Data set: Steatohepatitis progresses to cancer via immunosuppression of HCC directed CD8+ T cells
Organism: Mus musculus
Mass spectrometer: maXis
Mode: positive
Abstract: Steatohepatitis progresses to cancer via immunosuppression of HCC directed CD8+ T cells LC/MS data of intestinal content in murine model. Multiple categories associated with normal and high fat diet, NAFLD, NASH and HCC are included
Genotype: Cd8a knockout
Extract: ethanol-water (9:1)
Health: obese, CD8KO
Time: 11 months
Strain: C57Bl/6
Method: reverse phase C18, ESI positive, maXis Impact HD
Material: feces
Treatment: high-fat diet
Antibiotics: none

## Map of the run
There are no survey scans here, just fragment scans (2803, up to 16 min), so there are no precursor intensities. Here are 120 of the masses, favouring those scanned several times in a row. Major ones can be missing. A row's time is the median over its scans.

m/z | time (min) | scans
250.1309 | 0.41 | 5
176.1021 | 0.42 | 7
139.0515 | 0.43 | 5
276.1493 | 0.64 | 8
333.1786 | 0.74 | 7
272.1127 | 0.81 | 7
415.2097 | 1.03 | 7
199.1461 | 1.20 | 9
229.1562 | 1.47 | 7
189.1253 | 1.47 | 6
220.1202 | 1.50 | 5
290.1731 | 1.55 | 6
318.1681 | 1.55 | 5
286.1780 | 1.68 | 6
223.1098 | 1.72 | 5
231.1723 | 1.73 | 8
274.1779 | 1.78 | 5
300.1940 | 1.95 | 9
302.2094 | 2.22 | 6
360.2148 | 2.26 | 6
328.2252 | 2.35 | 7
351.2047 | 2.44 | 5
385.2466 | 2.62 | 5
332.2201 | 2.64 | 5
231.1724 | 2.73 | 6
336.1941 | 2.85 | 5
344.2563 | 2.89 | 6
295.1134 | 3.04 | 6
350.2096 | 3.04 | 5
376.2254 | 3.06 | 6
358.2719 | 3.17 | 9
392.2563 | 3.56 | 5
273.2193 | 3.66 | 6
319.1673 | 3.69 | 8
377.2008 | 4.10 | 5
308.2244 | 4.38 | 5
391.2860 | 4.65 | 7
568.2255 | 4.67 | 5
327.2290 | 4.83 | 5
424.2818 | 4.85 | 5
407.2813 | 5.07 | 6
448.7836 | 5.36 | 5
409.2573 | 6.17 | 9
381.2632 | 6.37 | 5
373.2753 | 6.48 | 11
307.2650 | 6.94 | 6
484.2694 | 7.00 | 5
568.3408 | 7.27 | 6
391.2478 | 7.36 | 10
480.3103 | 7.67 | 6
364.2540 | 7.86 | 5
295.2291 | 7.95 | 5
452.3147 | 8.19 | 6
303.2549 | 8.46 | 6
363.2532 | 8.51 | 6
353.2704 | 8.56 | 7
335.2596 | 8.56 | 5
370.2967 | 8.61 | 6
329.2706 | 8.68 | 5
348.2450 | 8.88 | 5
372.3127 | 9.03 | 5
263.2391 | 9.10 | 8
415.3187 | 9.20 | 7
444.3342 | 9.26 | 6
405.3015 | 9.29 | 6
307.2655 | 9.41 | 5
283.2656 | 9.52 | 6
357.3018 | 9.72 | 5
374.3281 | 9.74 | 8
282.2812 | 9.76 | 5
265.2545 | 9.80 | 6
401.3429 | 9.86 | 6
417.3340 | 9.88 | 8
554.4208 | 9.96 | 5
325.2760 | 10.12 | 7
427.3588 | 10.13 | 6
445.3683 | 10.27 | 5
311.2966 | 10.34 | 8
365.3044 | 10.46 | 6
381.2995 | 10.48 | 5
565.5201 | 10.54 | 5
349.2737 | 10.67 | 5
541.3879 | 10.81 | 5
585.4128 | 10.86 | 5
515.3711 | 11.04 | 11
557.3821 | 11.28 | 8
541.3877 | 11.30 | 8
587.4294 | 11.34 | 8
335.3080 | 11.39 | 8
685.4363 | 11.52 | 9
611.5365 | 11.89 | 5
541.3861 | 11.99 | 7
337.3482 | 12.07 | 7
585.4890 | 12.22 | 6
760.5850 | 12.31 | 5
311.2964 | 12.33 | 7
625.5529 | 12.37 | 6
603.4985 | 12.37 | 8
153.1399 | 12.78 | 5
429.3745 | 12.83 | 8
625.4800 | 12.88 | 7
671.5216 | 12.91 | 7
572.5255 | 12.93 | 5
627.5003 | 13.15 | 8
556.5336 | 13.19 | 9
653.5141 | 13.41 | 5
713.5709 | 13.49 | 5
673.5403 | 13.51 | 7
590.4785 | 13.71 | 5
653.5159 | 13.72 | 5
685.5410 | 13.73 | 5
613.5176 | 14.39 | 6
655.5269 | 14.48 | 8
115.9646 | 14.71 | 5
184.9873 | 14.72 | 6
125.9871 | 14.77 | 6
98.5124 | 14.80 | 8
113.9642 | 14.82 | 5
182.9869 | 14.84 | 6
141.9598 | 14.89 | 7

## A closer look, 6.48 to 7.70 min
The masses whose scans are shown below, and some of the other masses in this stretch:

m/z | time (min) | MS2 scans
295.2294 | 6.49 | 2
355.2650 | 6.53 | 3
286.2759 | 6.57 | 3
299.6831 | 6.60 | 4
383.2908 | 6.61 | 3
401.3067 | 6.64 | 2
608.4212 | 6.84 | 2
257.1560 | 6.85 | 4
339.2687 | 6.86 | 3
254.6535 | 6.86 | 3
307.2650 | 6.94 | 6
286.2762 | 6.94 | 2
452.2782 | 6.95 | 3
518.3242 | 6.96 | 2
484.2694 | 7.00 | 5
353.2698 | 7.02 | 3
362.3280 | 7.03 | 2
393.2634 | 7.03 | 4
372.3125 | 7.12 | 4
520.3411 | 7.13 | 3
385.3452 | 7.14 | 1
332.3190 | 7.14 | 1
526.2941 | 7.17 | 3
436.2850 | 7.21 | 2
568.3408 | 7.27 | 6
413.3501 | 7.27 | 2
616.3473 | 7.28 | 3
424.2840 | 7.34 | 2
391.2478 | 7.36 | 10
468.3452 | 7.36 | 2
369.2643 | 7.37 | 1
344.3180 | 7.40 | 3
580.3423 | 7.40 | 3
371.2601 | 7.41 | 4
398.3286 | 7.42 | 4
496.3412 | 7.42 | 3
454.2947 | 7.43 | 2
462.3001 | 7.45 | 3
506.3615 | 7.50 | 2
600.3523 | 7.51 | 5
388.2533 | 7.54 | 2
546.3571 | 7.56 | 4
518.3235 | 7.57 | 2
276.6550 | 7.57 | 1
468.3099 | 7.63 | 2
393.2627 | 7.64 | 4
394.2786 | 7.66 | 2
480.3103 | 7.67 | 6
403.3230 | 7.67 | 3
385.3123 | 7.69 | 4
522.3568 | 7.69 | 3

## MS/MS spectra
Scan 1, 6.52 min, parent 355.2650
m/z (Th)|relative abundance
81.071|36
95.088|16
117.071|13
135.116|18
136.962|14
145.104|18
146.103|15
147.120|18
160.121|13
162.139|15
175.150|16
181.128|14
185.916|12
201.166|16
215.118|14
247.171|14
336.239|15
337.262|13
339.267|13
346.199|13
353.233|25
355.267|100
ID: Ion formula probably C24H35O2+. Some main peaks are unassigned, so the spectrum may be mixed.

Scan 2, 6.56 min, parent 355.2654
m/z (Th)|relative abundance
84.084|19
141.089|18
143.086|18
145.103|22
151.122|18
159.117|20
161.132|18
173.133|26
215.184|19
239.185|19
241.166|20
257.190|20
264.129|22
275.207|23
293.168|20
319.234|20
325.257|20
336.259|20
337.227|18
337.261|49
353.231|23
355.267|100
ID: Ion formula probably C24H35O2+. Some main peaks are unassigned, so the spectrum may be mixed.

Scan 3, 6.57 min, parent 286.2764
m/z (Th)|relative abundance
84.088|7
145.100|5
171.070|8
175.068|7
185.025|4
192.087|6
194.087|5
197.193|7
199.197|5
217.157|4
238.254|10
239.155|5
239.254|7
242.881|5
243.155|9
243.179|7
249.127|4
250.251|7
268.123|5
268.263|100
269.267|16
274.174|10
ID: C17H36NO2+; most likely C17H35NO2 as [M+H]+. No structure assigned. Estimated probability 0.87.
Peak formulas, by exact mass: m/z 238.254 C16H32N+ (CH4O2 lost) | m/z 268.263 C17H34NO+ (H2O lost)

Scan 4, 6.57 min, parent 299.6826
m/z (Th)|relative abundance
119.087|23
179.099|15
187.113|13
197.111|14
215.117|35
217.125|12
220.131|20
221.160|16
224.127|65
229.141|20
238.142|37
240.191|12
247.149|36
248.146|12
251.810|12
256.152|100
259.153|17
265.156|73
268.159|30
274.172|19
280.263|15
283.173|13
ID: Formula: undetermined. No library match.

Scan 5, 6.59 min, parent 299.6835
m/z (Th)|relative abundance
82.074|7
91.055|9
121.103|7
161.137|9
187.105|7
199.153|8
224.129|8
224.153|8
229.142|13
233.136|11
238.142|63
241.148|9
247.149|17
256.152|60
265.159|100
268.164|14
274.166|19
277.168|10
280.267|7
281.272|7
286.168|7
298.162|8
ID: By mass alone: 91.055 C7H7+. Formula: undetermined. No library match.

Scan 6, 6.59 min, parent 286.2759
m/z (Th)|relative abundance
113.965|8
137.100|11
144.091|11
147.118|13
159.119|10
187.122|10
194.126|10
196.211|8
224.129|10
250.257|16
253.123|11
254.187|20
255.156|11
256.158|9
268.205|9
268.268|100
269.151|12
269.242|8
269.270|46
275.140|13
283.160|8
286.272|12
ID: Ion formula C17H36NO2+; adduct and structure open.

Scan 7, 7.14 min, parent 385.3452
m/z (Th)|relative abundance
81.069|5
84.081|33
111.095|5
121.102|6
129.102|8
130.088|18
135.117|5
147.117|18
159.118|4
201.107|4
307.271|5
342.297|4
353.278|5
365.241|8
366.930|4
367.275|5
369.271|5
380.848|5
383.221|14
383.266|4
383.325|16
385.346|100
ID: Ion formula C22H45N2O3+; adduct and structure open.

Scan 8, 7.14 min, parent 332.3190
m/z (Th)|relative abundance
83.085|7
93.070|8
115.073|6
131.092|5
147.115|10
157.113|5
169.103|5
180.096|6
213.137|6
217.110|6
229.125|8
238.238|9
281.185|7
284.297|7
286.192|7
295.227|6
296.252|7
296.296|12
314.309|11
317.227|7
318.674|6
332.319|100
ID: Ion formula C19H42NO3+; adduct and structure open. A better scan would help confirm this.

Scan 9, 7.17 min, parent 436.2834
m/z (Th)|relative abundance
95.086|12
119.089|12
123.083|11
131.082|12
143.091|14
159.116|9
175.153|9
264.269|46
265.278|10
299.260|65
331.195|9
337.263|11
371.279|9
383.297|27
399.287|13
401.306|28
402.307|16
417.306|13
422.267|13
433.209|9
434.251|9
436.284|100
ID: Ion formula C21H43NO6P+; adduct and structure open. A better scan would help confirm this.

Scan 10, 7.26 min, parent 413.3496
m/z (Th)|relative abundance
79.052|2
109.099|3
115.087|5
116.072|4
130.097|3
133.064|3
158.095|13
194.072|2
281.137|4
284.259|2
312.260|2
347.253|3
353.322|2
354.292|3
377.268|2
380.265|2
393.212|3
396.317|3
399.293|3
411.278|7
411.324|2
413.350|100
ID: [M+H]+ of C22H44N4O3; a weak lead is C16:0 N-Acyl Arginine, CCCCCCCCCCCCCCCC(=O)NC(CCCN=C(N)N)C(=O)O or something close to it.

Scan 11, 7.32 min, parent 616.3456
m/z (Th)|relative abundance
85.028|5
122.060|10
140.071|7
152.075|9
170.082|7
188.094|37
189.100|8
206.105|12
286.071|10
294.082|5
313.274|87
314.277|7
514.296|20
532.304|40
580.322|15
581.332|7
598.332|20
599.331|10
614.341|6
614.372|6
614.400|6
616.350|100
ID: C27H55NO12P+; most likely C27H54NO12P as [M+H]+. No structure assigned. Estimated probability 0.82.
Candidates for C27H54NO12P [M+H]+, with the chance of each: CCCCCCCCCCCCCCCC(=O)OCC(O)COP(=O)(O)OCCNCC1(O)OCC(O)C(O)C1O 0.34 | CCCCCCCCCCCCCCCC(=O)OC(CO)COP(=O)(O)OCCNCC1(O)OCC(O)C(O)C1O 0.12 | other 0.54
Peak formulas, by exact mass: m/z 85.028 C4H5O2+ | m/z 122.060 C7H8NO+ | m/z 140.071 C7H10NO2+ | m/z 170.082 C8H12NO3+ | m/z 294.082 C10H16NO9+ | m/z 313.274 C19H37O3+ | m/z 514.296 C26H45NO7P+ | m/z 532.304 C26H47NO8P+ | m/z 616.350 precursor

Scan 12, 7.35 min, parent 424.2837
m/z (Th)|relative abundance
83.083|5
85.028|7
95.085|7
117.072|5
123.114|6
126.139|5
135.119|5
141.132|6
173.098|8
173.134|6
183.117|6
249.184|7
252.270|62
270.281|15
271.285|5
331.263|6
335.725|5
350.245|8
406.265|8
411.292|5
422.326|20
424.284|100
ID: Ion formula probably C20H43NO6P+. A better scan would help confirm this. Estimated probability 0.77.
Peak formulas, by exact mass: m/z 85.028 C4H5O2+ | m/z 95.085 C7H11+ | m/z 117.072 C9H9+ | m/z 173.098 C12H13O+ | m/z 173.134 C13H17+ | m/z 252.270 C17H34N+ | m/z 270.281 C17H36NO+ | m/z 350.245 C17H37NO4P+ (C3H6O2 lost) | m/z 424.284 precursor

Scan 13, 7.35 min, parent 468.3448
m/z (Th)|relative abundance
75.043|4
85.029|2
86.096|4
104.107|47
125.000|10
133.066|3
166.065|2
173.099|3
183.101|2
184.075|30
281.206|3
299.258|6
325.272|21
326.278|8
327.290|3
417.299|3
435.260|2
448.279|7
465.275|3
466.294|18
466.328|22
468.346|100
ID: A weak lead: LPC O-15:0, C23H50NO6P, [M+H]+. Estimated probability 0.66.
Peak formulas, by exact mass: m/z 75.043 C3H7O2+ | m/z 85.029 C4H5O2+ | m/z 86.096 C5H12N+ | m/z 104.107 C5H14NO+ | m/z 125.000 C2H6O4P+ | m/z 133.066 C9H9O+ | m/z 299.258 C18H35O3+ | m/z 327.290 C20H39O3+ | m/z 468.346 precursor

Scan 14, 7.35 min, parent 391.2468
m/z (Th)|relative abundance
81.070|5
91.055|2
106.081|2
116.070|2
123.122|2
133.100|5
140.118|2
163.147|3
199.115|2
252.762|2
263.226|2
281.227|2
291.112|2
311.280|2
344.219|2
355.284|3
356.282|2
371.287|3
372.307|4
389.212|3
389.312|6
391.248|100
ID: Ion formula probably C21H36NaO5+. Another ion of the same compound would help confirm this.

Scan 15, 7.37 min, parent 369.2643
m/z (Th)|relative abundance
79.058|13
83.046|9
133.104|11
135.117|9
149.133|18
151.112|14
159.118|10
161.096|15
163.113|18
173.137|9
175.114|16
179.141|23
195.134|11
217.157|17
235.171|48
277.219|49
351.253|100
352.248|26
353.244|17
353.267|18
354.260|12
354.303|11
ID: Ion formula probably C21H37O5+. Estimated probability 0.83.
Peak formulas, by exact mass: m/z 135.117 C10H15+ | m/z 149.133 C11H17+ | m/z 151.112 C10H15O+ | m/z 159.118 C12H15+ | m/z 161.096 C11H13O+ | m/z 163.113 C11H15O+ | m/z 175.114 C12H15O+ | m/z 235.171 C15H23O2+ | m/z 277.219 C18H29O2+ (C3H8O3 lost) | m/z 351.253 C21H35O4+ (H2O lost)

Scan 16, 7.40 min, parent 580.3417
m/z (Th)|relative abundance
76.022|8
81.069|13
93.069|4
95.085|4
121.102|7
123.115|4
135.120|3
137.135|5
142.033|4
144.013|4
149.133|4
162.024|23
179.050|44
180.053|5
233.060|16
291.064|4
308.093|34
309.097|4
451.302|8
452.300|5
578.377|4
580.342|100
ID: [M+H]+ of C30H49N3O6S; a weak lead is CC(C)=CCCC(C)=CCCC(C)=CCCC(C)=CCSCC(NC(=O)CCC(N)C(=O)O)C(=O)NCC(=O)O or something close to it. Estimated probability 0.64.
Peak formulas, by exact mass: m/z 76.022 C2H6NS+ | m/z 81.069 C6H9+ | m/z 95.085 C7H11+ | m/z 121.102 C9H13+ | m/z 137.135 C10H17+ | m/z 142.033 C6H8NOS+ | m/z 144.013 C5H6NO2S+ | m/z 149.133 C11H17+ | m/z 162.024 C5H8NO3S+ | m/z 451.302 C25H43N2O3S+ | m/z 580.342 precursor

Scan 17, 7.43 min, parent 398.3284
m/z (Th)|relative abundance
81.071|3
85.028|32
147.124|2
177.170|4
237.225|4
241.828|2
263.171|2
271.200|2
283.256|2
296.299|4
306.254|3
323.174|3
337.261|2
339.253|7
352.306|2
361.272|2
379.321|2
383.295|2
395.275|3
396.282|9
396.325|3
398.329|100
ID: Ion formula probably C23H44NO4+. Estimated probability 0.83. Class: Fatty Acyls.
Peak formulas, by exact mass: m/z 81.071 C6H9+ | m/z 85.028 C4H5O2+ | m/z 296.299 C19H38NO+ | m/z 339.253 C20H35O4+ (C3H9N lost) | m/z 398.329 precursor

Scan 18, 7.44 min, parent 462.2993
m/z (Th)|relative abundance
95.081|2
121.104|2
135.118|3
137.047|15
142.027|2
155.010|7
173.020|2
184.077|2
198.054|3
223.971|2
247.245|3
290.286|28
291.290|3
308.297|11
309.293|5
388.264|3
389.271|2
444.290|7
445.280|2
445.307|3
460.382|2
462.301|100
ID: A weak lead: LPE O-18:3, C23H44NO6P, [M+H]+. Estimated probability 0.58.
Peak formulas, by exact mass: m/z 135.118 C10H15+ | m/z 142.027 C2H9NO4P+ | m/z 184.077 C12H10NO+ | m/z 198.054 C5H13NO5P+ | m/z 247.245 C18H31+ | m/z 290.286 C20H36N+ | m/z 308.297 C20H38NO+ | m/z 388.264 C20H39NO4P+ (C3H6O2 lost) | m/z 444.290 C23H43NO5P+ (H2O lost) | m/z 462.301 precursor

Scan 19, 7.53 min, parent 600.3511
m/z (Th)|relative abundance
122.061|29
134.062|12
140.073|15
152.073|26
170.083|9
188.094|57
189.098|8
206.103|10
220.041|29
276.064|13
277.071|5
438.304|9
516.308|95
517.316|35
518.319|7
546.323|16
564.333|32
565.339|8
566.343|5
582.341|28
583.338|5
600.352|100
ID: Neutral losses: H2O to 582.341, 2 H2O to 564.333. Tentative formulas, best first: C29H50N3O10+ 0.40. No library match.

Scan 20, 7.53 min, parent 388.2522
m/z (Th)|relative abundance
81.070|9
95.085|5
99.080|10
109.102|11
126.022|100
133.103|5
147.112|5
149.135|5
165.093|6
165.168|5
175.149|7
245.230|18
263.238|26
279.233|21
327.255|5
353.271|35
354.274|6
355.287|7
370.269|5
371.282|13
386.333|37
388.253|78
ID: C20H38NO4S+; most likely C20H37NO4S as [M+H]+. No structure assigned. Estimated probability 0.73.
Peak formulas, by exact mass: m/z 81.070 C6H9+ | m/z 95.085 C7H11+ | m/z 99.080 C6H11O+ | m/z 109.102 C8H13+ | m/z 126.022 C2H8NO3S+ | m/z 149.135 C11H17+ | m/z 165.093 C10H13O2+ | m/z 175.149 C13H19+ | m/z 263.238 C18H31O+ | m/z 279.233 C18H31O2+ | m/z 327.255 C19H35O4+ (CH3NS lost) | m/z 388.253 precursor

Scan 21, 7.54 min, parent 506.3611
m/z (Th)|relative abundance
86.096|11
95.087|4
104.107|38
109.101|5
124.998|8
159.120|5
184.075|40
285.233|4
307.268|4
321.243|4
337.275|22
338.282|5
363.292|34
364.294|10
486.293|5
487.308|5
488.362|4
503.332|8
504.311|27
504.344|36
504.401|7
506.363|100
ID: A weak lead: LPC O-18:2, C26H52NO6P, [M+H]+. Estimated probability 0.70.
Peak formulas, by exact mass: m/z 86.096 C5H12N+ | m/z 95.087 C7H11+ | m/z 104.107 C5H14NO+ | m/z 109.101 C8H13+ | m/z 337.275 C21H37O3+ | m/z 338.282 C17H41NO3P+ | m/z 363.292 C23H39O3+ | m/z 506.363 precursor

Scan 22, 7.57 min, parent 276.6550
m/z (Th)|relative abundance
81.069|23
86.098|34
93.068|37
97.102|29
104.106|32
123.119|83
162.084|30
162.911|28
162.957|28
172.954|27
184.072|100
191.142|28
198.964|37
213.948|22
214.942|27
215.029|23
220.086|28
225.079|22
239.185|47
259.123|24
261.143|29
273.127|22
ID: Formula: undetermined. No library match.

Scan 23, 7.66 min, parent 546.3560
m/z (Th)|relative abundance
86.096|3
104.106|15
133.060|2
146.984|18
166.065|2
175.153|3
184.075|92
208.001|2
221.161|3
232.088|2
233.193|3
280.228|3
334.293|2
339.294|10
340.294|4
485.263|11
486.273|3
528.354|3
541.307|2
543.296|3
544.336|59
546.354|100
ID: C28H53NO7P+; most likely C28H52NO7P as [M+H]+. No structure assigned. Estimated probability 0.78. Class: Glycerophospholipids.
Peak formulas, by exact mass: m/z 104.106 C5H14NO+ | m/z 146.984 C4H4O4P+ | m/z 184.075 C5H15NO4P+ | m/z 339.294 C21H39O3+ | m/z 546.354 precursor

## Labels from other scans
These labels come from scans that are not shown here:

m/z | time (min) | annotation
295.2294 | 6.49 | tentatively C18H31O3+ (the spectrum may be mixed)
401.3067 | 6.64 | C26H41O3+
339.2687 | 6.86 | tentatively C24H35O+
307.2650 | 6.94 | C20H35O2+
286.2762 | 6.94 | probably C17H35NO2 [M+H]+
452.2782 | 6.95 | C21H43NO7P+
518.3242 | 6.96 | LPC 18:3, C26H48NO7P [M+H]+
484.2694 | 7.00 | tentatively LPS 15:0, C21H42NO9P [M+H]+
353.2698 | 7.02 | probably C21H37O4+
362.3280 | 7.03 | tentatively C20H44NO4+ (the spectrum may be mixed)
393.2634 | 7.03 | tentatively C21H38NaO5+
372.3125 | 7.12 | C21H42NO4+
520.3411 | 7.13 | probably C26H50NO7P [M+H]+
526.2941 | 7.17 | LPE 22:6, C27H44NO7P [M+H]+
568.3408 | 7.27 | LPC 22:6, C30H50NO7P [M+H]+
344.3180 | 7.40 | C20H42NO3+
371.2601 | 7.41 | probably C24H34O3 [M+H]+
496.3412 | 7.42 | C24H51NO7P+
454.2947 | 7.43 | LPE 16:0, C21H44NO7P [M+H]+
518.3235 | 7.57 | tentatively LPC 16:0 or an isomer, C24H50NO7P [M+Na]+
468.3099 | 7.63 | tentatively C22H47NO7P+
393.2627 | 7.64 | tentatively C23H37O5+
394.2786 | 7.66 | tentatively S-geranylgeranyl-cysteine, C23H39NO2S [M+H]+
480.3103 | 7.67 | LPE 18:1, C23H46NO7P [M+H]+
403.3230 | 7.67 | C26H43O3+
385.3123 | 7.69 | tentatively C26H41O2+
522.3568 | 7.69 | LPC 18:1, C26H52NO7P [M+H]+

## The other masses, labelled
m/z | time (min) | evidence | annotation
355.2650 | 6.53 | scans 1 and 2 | tentatively C24H35O2+ (the spectrum may be mixed)
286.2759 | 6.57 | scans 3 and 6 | probably C17H35NO2 [M+H]+
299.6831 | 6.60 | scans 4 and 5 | not assigned
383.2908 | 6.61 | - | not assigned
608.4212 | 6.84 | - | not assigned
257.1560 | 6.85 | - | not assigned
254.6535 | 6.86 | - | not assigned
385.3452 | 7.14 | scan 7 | probably C22H45N2O3+
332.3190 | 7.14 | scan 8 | probably C19H42NO3+
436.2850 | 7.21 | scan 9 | probably C21H43NO6P+
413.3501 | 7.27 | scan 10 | tentatively C16:0 N-Acyl Arginine or an isomer, C22H44N4O3 [M+H]+
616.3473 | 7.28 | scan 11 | probably C27H54NO12P [M+H]+
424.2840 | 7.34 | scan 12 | tentatively C20H43NO6P+
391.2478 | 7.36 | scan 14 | tentatively C21H36NaO5+
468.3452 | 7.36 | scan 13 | tentatively LPC O-15:0, C23H50NO6P [M+H]+
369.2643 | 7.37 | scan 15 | tentatively C21H37O5+
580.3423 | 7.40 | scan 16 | tentatively CC(C)=CCCC(C)=CCCC(C)=CCCC(C)=CCSCC(NC(=O)CCC(N)C(=O)O)C(=O)NCC(=O)O or an isomer, C30H49N3O6S [M+H]+
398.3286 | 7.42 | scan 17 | tentatively C23H44NO4+
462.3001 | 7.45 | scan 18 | tentatively LPE O-18:3, C23H44NO6P [M+H]+
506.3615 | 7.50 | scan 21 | tentatively LPC O-18:2, C26H52NO6P [M+H]+
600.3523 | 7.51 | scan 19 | not assigned
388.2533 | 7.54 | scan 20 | probably C20H37NO4S [M+H]+
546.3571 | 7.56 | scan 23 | probably C28H52NO7P [M+H]+
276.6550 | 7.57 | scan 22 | not assigned